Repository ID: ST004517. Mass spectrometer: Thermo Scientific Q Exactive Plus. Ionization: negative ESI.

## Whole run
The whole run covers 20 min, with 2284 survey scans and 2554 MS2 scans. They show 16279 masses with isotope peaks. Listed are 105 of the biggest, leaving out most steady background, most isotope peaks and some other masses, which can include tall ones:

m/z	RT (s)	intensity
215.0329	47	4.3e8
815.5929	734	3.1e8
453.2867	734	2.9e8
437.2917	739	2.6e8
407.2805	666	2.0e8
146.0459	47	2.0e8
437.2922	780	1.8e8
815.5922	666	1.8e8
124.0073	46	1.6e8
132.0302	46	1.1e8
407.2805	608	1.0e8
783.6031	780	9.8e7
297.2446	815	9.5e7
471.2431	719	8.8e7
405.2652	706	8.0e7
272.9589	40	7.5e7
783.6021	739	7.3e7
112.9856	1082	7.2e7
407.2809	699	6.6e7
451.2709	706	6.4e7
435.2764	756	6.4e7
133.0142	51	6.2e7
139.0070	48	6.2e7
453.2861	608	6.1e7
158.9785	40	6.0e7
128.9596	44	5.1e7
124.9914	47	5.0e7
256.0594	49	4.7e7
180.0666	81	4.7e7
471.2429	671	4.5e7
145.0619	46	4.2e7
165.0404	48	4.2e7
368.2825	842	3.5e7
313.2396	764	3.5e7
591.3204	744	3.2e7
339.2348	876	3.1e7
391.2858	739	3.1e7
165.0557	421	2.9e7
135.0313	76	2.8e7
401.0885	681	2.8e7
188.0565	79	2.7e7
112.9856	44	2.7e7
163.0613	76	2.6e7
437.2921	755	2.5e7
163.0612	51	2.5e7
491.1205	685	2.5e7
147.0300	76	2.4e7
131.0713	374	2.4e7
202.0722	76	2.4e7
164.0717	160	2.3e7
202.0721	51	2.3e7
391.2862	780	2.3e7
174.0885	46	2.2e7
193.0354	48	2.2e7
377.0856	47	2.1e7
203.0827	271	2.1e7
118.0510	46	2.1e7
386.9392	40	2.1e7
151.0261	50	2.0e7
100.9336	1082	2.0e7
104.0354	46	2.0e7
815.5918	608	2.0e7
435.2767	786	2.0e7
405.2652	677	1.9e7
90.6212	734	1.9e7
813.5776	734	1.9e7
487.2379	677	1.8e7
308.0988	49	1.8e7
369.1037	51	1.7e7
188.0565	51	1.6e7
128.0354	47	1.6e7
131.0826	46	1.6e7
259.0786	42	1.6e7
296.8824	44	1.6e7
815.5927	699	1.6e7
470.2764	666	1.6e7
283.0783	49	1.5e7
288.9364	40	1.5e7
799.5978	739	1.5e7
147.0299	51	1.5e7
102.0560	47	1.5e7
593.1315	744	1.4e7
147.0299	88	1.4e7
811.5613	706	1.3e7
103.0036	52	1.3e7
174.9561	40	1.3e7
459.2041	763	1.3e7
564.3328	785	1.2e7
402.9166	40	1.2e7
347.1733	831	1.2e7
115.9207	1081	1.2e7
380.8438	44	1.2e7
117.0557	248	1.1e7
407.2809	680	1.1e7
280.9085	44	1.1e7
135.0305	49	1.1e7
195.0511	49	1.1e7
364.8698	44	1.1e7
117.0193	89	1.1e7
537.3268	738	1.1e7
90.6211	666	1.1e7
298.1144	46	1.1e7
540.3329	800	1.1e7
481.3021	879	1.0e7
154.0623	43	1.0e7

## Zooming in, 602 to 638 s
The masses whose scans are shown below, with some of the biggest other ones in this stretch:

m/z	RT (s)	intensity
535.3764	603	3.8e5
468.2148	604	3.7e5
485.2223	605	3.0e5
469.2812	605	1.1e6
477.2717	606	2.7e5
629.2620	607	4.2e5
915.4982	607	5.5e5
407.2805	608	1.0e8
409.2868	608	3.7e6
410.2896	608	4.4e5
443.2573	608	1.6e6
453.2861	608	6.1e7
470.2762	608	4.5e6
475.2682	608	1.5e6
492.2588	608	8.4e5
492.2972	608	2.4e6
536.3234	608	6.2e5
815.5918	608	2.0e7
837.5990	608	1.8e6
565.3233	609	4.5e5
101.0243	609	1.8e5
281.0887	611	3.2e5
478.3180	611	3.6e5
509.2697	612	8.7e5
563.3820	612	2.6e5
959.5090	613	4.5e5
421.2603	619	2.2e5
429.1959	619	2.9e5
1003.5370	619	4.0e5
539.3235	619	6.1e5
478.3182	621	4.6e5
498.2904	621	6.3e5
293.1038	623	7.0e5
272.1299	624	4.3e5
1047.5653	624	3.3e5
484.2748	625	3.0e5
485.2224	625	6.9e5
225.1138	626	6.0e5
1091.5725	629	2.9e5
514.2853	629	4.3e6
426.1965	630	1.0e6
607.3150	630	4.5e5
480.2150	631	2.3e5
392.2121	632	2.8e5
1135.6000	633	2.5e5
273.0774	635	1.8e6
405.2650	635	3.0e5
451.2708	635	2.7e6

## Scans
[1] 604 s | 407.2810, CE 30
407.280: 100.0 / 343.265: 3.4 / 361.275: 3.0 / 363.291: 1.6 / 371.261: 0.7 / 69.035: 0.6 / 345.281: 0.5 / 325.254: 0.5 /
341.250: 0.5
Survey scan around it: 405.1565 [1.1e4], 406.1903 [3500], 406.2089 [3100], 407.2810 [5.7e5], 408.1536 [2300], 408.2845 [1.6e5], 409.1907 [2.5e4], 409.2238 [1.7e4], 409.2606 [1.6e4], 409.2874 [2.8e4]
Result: Ion formula C24H39O5-; adduct and structure open. Possibly formed in the source. (p = 1.00).
Peak formulas, by exact mass:
  407.280: C24H39O5- precursor
  371.261: C24H35O3- (loss of 2 H2O)
  363.291: C23H39O3- (loss of CO2)
  361.275: C23H37O3- (loss of CH2O2)
  345.281: C23H37O2- (loss of CH2O3)
  343.265: C23H35O2- (loss of CH2O2 + H2O)
  341.250: C23H33O2-
  325.254: C23H33O-
  69.035: C4H5O-

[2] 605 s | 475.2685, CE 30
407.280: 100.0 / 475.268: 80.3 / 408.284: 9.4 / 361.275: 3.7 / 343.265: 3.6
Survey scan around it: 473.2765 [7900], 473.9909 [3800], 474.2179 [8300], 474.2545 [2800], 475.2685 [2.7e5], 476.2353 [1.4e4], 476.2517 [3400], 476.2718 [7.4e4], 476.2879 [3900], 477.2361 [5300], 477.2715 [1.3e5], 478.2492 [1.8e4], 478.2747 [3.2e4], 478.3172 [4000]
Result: Elutes with scan 1, and the two masses fit one molecule, C24H40O5, as [M-H]- there and [M-H+HCOONa]- here. That would make the ion C25H40NaO7-.
Peak formulas, by exact mass:
  475.268: C25H40NaO7- precursor
  407.280: C24H39O5- (loss of CHNaO2)

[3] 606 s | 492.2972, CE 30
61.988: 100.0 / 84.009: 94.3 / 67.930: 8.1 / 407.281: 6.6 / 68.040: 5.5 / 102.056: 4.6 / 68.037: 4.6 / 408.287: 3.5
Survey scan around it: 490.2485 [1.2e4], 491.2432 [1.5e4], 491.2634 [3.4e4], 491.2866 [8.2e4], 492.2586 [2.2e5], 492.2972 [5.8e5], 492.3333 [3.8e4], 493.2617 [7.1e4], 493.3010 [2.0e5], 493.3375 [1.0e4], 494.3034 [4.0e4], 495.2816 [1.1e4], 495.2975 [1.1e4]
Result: Ion formula probably C27H42NO7-. A better scan would help confirm this. (p = 0.82).
Peak formulas, by exact mass:
  407.281: C24H39O5- (loss of C3H3NO2)
  102.056: C4H8NO2-
  84.009: C3H2NO2-

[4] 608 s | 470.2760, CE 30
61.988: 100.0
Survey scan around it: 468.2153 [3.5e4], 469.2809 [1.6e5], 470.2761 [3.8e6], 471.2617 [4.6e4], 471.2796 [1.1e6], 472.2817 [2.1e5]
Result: Comes out with scan 1, and together they fit one molecule, C24H40O5, as [M-H]- there and [M+NO3]- here. So this ion is probably C24H40NO8-.

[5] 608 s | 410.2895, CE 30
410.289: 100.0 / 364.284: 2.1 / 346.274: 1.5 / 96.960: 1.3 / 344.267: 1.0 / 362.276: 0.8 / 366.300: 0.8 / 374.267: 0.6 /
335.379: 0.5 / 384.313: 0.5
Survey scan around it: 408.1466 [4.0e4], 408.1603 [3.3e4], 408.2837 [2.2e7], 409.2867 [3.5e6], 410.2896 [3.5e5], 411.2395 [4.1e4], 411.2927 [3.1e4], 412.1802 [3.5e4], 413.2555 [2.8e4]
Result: Precursor loses 2 H2O to 374.267, CO2 to 366.300, CH2O2 to 364.284, CH2O2 + H2O to 346.274.

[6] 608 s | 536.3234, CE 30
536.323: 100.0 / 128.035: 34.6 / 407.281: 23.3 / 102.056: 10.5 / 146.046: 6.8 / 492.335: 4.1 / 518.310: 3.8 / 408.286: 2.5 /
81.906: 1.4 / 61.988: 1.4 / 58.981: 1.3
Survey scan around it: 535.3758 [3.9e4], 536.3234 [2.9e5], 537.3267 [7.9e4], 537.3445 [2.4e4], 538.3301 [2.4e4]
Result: Ion formula C29H46NO8-; adduct and structure open. (p = 1.00). Class: Steroids and steroid derivatives.
Peak formulas, by exact mass:
  536.323: C29H46NO8- precursor
  518.310: C29H44NO7- (loss of H2O)
  492.335: C28H46NO6- (loss of CO2)
  407.281: C24H39O5- (loss of C5H7NO3)
  146.046: C5H8NO4-
  128.035: C5H6NO3-
  102.056: C4H8NO2-

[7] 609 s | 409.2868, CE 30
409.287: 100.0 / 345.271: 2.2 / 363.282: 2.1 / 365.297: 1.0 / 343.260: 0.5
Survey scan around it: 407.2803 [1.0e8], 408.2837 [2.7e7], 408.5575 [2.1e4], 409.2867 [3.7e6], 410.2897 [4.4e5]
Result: Ion formula probably C24H39O5-. The selected precursor is its M+2 isotope peak.

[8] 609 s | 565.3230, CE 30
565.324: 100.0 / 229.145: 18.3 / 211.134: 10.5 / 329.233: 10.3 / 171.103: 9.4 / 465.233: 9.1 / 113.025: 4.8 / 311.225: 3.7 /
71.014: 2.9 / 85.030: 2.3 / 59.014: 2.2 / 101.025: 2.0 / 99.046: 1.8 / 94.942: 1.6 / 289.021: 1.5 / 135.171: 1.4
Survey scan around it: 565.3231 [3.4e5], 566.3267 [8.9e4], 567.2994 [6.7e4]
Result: Ion formula C27H49O12-; adduct and structure open. (p = 0.99).
Peak formulas, by exact mass:
  565.324: C27H49O12- precursor
  465.233: C21H37O11- (loss of C6H12O)
  329.233: C18H33O5-
  289.021: C10H9O10-
  229.145: C12H21O4-
  211.134: C12H19O3-
  171.103: C9H15O3-
  113.025: C5H5O3-
  101.025: C4H5O3-
  99.046: C5H7O2-
  85.030: C4H5O2-
  71.014: C3H3O2-
  59.014: C2H3O2-

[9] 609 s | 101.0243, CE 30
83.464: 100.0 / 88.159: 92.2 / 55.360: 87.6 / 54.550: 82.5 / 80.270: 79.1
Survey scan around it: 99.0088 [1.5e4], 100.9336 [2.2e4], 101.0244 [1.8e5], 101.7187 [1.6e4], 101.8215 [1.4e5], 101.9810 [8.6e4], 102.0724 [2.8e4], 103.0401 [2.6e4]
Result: Ion formula probably C4H5O3-. Possibly formed in the source. Much of the strong signal is not assigned to this ion.

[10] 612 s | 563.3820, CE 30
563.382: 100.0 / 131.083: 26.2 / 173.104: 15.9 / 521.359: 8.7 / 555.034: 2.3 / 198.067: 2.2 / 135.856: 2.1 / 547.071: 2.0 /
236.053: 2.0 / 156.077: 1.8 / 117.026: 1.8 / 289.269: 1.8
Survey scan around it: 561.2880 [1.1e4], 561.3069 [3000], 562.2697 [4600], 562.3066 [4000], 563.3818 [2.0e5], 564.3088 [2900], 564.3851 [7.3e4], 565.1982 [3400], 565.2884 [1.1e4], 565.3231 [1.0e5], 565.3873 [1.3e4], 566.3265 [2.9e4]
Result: [M-H]- of C30H52N4O6; probably Arg-CA, CC(CCC(=O)NC(CCCNC(=N)N)C(=O)O)C1CCC2C3C(O)CC4CC(O)CCC4(C)C3CC(O)C12C or a near isomer. (p = 0.89).
Peak formulas, by exact mass:
  563.382: C30H51N4O6- precursor
  521.359: C29H49N2O6- (loss of CH2N2)
  198.067: C11H8N3O-
  173.104: C6H13N4O2-
  156.077: C6H10N3O2-
  131.083: C5H11N2O2-

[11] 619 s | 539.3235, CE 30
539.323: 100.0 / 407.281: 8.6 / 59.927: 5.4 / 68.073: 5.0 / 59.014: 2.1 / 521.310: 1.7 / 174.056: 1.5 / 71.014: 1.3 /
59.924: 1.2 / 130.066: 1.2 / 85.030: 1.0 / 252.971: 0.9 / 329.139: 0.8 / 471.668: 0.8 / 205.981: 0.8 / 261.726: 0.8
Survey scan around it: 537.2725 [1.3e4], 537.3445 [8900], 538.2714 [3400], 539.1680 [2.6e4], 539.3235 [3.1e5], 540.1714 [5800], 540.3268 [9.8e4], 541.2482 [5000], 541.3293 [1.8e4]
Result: Ion formula probably C29H47O9-.

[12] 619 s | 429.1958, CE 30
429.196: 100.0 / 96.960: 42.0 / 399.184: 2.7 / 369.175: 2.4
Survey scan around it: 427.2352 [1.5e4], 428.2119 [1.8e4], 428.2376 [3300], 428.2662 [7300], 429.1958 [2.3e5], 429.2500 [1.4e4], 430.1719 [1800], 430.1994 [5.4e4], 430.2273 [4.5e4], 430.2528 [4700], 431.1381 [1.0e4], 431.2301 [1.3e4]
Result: Ion C21H33O7S-, likely [M-H]- of C21H34O7S; structure open. (p = 0.93).
Structure candidates for C21H34O7S [M-H]-, most likely first:
  CC12CCC(OS(=O)(=O)O)CC1CCC1C2CCC2(C)C1CCC2(O)C(=O)CO: 0.28
  ptilosteroid C, C=CC1CC(O)C2C3CCC4C(O)C(O)C(OS(=O)(=O)O)CC4(C)C3CCC12C: 0.07
  Ptilosteroid B, C=CC1C(O)CC2C3CCC4C(O)C(O)C(OS(=O)(=O)O)CC4(C)C3CCC12C: 0.04
  other: 0.61
Peak formulas, by exact mass:
  429.196: C21H33O7S- precursor
  399.184: C20H31O6S- (loss of CH2O)
  369.175: C19H29O5S- (loss of C2H4O2)
  96.960: HO4S-

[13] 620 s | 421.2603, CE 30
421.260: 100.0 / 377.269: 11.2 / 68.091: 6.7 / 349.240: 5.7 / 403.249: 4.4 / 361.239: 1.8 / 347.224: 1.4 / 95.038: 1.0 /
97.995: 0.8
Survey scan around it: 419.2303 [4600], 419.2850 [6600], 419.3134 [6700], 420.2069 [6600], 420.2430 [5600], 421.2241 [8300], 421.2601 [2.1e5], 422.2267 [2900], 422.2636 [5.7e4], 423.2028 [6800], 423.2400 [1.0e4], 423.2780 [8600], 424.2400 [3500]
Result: Ion formula C24H37O6-; adduct and structure open. (p = 1.00).
Peak formulas, by exact mass:
  421.260: C24H37O6- precursor
  403.249: C24H35O5- (loss of H2O)
  377.269: C23H37O4- (loss of CO2)
  361.239: C22H33O4- (loss of C2H4O2)
  349.240: C21H33O4- (loss of C3H4O2)
  347.224: C21H31O4- (loss of C3H6O2)

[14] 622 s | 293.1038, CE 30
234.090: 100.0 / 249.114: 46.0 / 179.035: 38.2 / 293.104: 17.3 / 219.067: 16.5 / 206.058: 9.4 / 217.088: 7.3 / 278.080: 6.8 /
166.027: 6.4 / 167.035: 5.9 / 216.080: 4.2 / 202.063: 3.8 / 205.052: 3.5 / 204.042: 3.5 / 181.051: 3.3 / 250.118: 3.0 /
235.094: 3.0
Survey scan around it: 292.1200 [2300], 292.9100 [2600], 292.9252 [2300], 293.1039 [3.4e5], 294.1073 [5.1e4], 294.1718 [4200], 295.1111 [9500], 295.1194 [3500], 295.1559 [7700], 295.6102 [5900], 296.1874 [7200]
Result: Ion formula C15H17O6-; adduct and structure open. (p = 0.94).
Peak formulas, by exact mass:
  293.104: C15H17O6- precursor
  249.114: C14H17O4- (loss of CO2)
  234.090: C13H14O4-•
  219.067: C12H11O4- (loss of C3H6O2)
  217.088: C13H13O3- (loss of C2H4O3)
  179.035: C9H7O4- (loss of C6H10O2)
  167.035: C8H7O4- (loss of C7H10O2)

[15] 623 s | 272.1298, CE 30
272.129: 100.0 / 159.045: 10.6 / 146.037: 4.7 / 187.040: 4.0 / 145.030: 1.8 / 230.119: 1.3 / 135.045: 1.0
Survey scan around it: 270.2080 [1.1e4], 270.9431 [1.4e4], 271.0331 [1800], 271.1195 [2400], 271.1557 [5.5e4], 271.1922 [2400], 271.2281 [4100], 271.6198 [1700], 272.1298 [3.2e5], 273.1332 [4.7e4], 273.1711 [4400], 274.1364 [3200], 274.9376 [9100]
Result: Ion C16H18NO3-, likely [M-H]- of C16H19NO3; structure open. (p = 0.99).
Structure candidates for C16H19NO3 [M-H]-, most likely first:
  O=C(C=CC=Cc1ccc(O)c(O)c1)N1CCCCC1: 0.24
  other: 0.76
Peak formulas, by exact mass:
  272.129: C16H18NO3- precursor
  230.119: C14H16NO2- (loss of C2H2O)
  187.040: C11H7O3- (loss of C5H11N)
  159.045: C10H7O2- (loss of C6H11NO)
  146.037: C9H6O2-•
  145.030: C9H5O2- (loss of C7H13NO)
  135.045: C8H7O2- (loss of C8H11NO)

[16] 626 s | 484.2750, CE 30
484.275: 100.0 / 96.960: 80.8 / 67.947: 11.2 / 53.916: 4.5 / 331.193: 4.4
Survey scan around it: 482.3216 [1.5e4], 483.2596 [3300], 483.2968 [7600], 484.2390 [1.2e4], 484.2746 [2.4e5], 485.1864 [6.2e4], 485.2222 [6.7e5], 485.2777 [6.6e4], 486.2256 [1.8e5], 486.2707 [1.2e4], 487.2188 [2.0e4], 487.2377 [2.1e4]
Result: Ion C25H42NO6S-, likely [M-H]- of C25H43NO6S; structure open. (p = 0.95).
Peak formulas, by exact mass:
  484.275: C25H42NO6S- precursor
  96.960: HO4S-

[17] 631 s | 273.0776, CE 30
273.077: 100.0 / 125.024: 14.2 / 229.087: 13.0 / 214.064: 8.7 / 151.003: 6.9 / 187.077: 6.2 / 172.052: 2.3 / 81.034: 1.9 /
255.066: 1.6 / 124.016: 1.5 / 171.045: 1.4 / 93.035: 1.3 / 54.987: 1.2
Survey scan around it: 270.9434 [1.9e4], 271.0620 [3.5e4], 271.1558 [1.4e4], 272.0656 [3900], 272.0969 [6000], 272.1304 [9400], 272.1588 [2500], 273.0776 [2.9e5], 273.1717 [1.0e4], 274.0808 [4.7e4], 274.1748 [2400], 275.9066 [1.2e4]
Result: Ion C15H13O5-, likely [M-H]- of C15H14O5; structure open. (p = 0.99).
Structure candidates for C15H14O5 [M-H]-, most likely first:
  COc1ccc(CC(=O)c2c(O)cc(O)cc2O)cc1: 0.13
  phloretin, O=C(CCc1ccc(O)cc1)c1c(O)cc(O)cc1O: 0.13
  other: 0.74
Peak formulas, by exact mass:
  273.077: C15H13O5- precursor
  255.066: C15H11O4- (loss of H2O)
  229.087: C14H13O3- (loss of CO2)
  214.064: C13H10O3-•
  187.077: C12H11O2- (loss of C3H2O3)
  172.052: C11H8O2-•
  171.045: C11H7O2- (loss of C4H6O3)
  125.024: C6H5O3- (loss of C9H8O2)
  124.016: C6H4O3-•
  93.035: C6H5O- (loss of C9H8O4)
  81.034: C5H5O- (loss of C10H8O4)

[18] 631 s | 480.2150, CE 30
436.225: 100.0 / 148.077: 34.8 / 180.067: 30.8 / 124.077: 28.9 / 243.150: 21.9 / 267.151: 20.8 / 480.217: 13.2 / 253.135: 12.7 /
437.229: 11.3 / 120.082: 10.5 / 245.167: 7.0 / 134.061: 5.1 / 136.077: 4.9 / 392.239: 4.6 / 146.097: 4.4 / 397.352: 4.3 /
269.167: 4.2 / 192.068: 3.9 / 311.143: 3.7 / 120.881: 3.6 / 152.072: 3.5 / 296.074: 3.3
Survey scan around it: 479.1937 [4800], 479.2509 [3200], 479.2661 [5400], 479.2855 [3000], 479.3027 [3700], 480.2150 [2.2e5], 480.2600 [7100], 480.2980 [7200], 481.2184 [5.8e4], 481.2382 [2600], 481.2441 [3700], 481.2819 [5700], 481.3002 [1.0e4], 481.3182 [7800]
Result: Ion C26H30N3O6-, likely [M-H]- of C26H31N3O6; structure open. (p = 0.97).
Peak formulas, by exact mass:
  480.217: C26H30N3O6- precursor
  436.225: C25H30N3O4- (loss of CO2)
  269.167: C17H21N2O-
  267.151: C17H19N2O-
  253.135: C16H17N2O-
  245.167: C15H21N2O-
  243.150: C15H19N2O-
  180.067: C9H10NO3-
  148.077: C9H10NO-
  146.097: C10H12N-
  136.077: C8H10NO-
  134.061: C8H8NO-
  124.077: C7H10NO-
  120.082: C8H10N-

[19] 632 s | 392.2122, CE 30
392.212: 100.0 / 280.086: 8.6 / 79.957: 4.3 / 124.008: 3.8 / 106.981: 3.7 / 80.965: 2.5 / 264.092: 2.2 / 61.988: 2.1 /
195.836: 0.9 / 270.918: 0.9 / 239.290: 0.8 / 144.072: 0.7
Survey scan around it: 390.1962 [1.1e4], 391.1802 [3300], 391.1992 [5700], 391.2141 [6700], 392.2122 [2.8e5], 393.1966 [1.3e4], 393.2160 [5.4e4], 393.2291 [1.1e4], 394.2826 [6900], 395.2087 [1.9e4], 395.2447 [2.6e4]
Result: Ion formula C18H34NO6S-; adduct and structure open. (p = 0.97).
Peak formulas, by exact mass:
  392.212: C18H34NO6S- precursor
  280.086: C10H18NO6S- (loss of C8H16)
  264.092: C10H18NO5S- (loss of C8H16O)
  124.008: C2H6NO3S-
  106.981: C2H3O3S-
  80.965: HO3S-

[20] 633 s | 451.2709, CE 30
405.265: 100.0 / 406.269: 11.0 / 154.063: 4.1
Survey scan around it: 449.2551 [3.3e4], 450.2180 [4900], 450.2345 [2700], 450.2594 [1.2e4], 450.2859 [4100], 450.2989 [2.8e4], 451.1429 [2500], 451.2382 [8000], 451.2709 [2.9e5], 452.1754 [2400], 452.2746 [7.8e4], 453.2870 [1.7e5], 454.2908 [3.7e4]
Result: Ion formula C25H39O7-; adduct and structure open. (p = 0.98).
Peak formulas, by exact mass:
  405.265: C24H37O5- (loss of CH2O2)

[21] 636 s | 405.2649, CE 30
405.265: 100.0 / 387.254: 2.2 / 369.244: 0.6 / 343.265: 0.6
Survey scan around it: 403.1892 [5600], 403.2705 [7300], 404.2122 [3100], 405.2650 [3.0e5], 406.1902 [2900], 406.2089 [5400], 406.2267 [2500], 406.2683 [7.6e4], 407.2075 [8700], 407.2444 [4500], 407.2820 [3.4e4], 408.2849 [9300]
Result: Ion C24H37O5-, likely [M-H]- of C24H38O5; structure open. (p = 1.00).
Structure candidates for C24H38O5 [M-H]-, most likely first:
  7-Ketodeoxycholic acid, CC(CCC(=O)O)C1CCC2C3C(=O)CC4CC(O)CCC4(C)C3CC(O)C12C: 0.10
  CC(CCC(=O)O)C1CCC2C3C(O)C(=O)C4CC(O)CCC4(C)C3CCC12C: 0.08
  CC(CCC(=O)O)C1CCC2C3C(CCC12C)C1(C)CCC(O)CC1(O)C3C=O: 0.06
  CC(CCC(=O)O)C1CCC2C3CCC4CC(O)CCC4(C)C3C(O)C(=O)C12C: 0.06
  6beta,12alpha-Dihydroxy-3-oxo-5beta-cholan-24-oic Acid, CC(CCC(=O)O)C1CCC2C3CC(O)C4CC(=O)CCC4(C)C3CC(O)C12C: 0.05
  other: 0.65
Peak formulas, by exact mass:
  405.265: C24H37O5- precursor
  387.254: C24H35O4- (loss of H2O)
  369.244: C24H33O3- (loss of 2 H2O)
  343.265: C23H35O2- (loss of CH2O3)

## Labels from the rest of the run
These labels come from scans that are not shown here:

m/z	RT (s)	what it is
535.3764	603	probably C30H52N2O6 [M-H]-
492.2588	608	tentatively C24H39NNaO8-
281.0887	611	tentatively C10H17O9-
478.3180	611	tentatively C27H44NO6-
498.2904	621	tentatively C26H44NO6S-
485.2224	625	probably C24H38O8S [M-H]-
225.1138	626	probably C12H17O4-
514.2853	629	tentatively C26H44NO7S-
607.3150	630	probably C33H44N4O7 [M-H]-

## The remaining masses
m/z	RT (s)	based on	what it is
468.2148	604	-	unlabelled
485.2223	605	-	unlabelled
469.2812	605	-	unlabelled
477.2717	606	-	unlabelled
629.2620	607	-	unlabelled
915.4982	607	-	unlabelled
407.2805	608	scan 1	C24H39O5-, which with 453.2861, 443.2573, 470.2762 and 475.2682 fits [M-H]- of C24H40O5
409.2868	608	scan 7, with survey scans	probably an isotope peak of 407.2805
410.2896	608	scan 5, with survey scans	probably an isotope peak of 407.2805
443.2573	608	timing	probably [M+Cl]- of the molecule that gives 407.2805 (C24H40O5)
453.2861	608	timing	probably [M+HCOO]- of the molecule that gives 407.2805 (C24H40O5)
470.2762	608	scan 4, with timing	probably [M+NO3]- of the molecule that gives 407.2805 (C24H40O5)
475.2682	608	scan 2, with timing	probably [M-H+HCOONa]- of the molecule that gives 407.2805 (C24H40O5)
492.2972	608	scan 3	tentatively C27H42NO7-
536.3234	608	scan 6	C29H46NO8-
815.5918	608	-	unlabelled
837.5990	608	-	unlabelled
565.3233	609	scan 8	C27H49O12-
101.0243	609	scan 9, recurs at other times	tentatively C4H5O3- (the spectrum may be mixed) (perhaps background, or a peak's tail)
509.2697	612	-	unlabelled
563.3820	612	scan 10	likely Arg-CA or an isomer, C30H52N4O6 [M-H]-
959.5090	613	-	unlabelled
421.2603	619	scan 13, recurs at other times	C24H37O6- (perhaps background, or a peak's tail)
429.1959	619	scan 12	probably C21H34O7S [M-H]-
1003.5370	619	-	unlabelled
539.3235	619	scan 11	tentatively C29H47O9-
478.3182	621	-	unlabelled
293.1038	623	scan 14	C15H17O6-
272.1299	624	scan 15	probably C16H19NO3 [M-H]-
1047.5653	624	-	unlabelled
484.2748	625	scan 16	probably C25H43NO6S [M-H]-
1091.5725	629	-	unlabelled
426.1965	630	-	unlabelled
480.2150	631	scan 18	probably C26H31N3O6 [M-H]-
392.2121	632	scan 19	C18H34NO6S-
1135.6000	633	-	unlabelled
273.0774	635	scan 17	probably C15H14O5 [M-H]-
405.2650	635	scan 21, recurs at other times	probably C24H38O5 [M-H]- (perhaps background, or a peak's tail)
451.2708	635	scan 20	C25H39O7-

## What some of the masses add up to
- At 608 s, 5 masses probably come from one molecule, C24H40O5: 407.2805 [M-H]-, 453.2861 [M+HCOO]-, 443.2573 [M+Cl]-, 470.2762 [M+NO3]- and 475.2682 [M-H+HCOONa]-.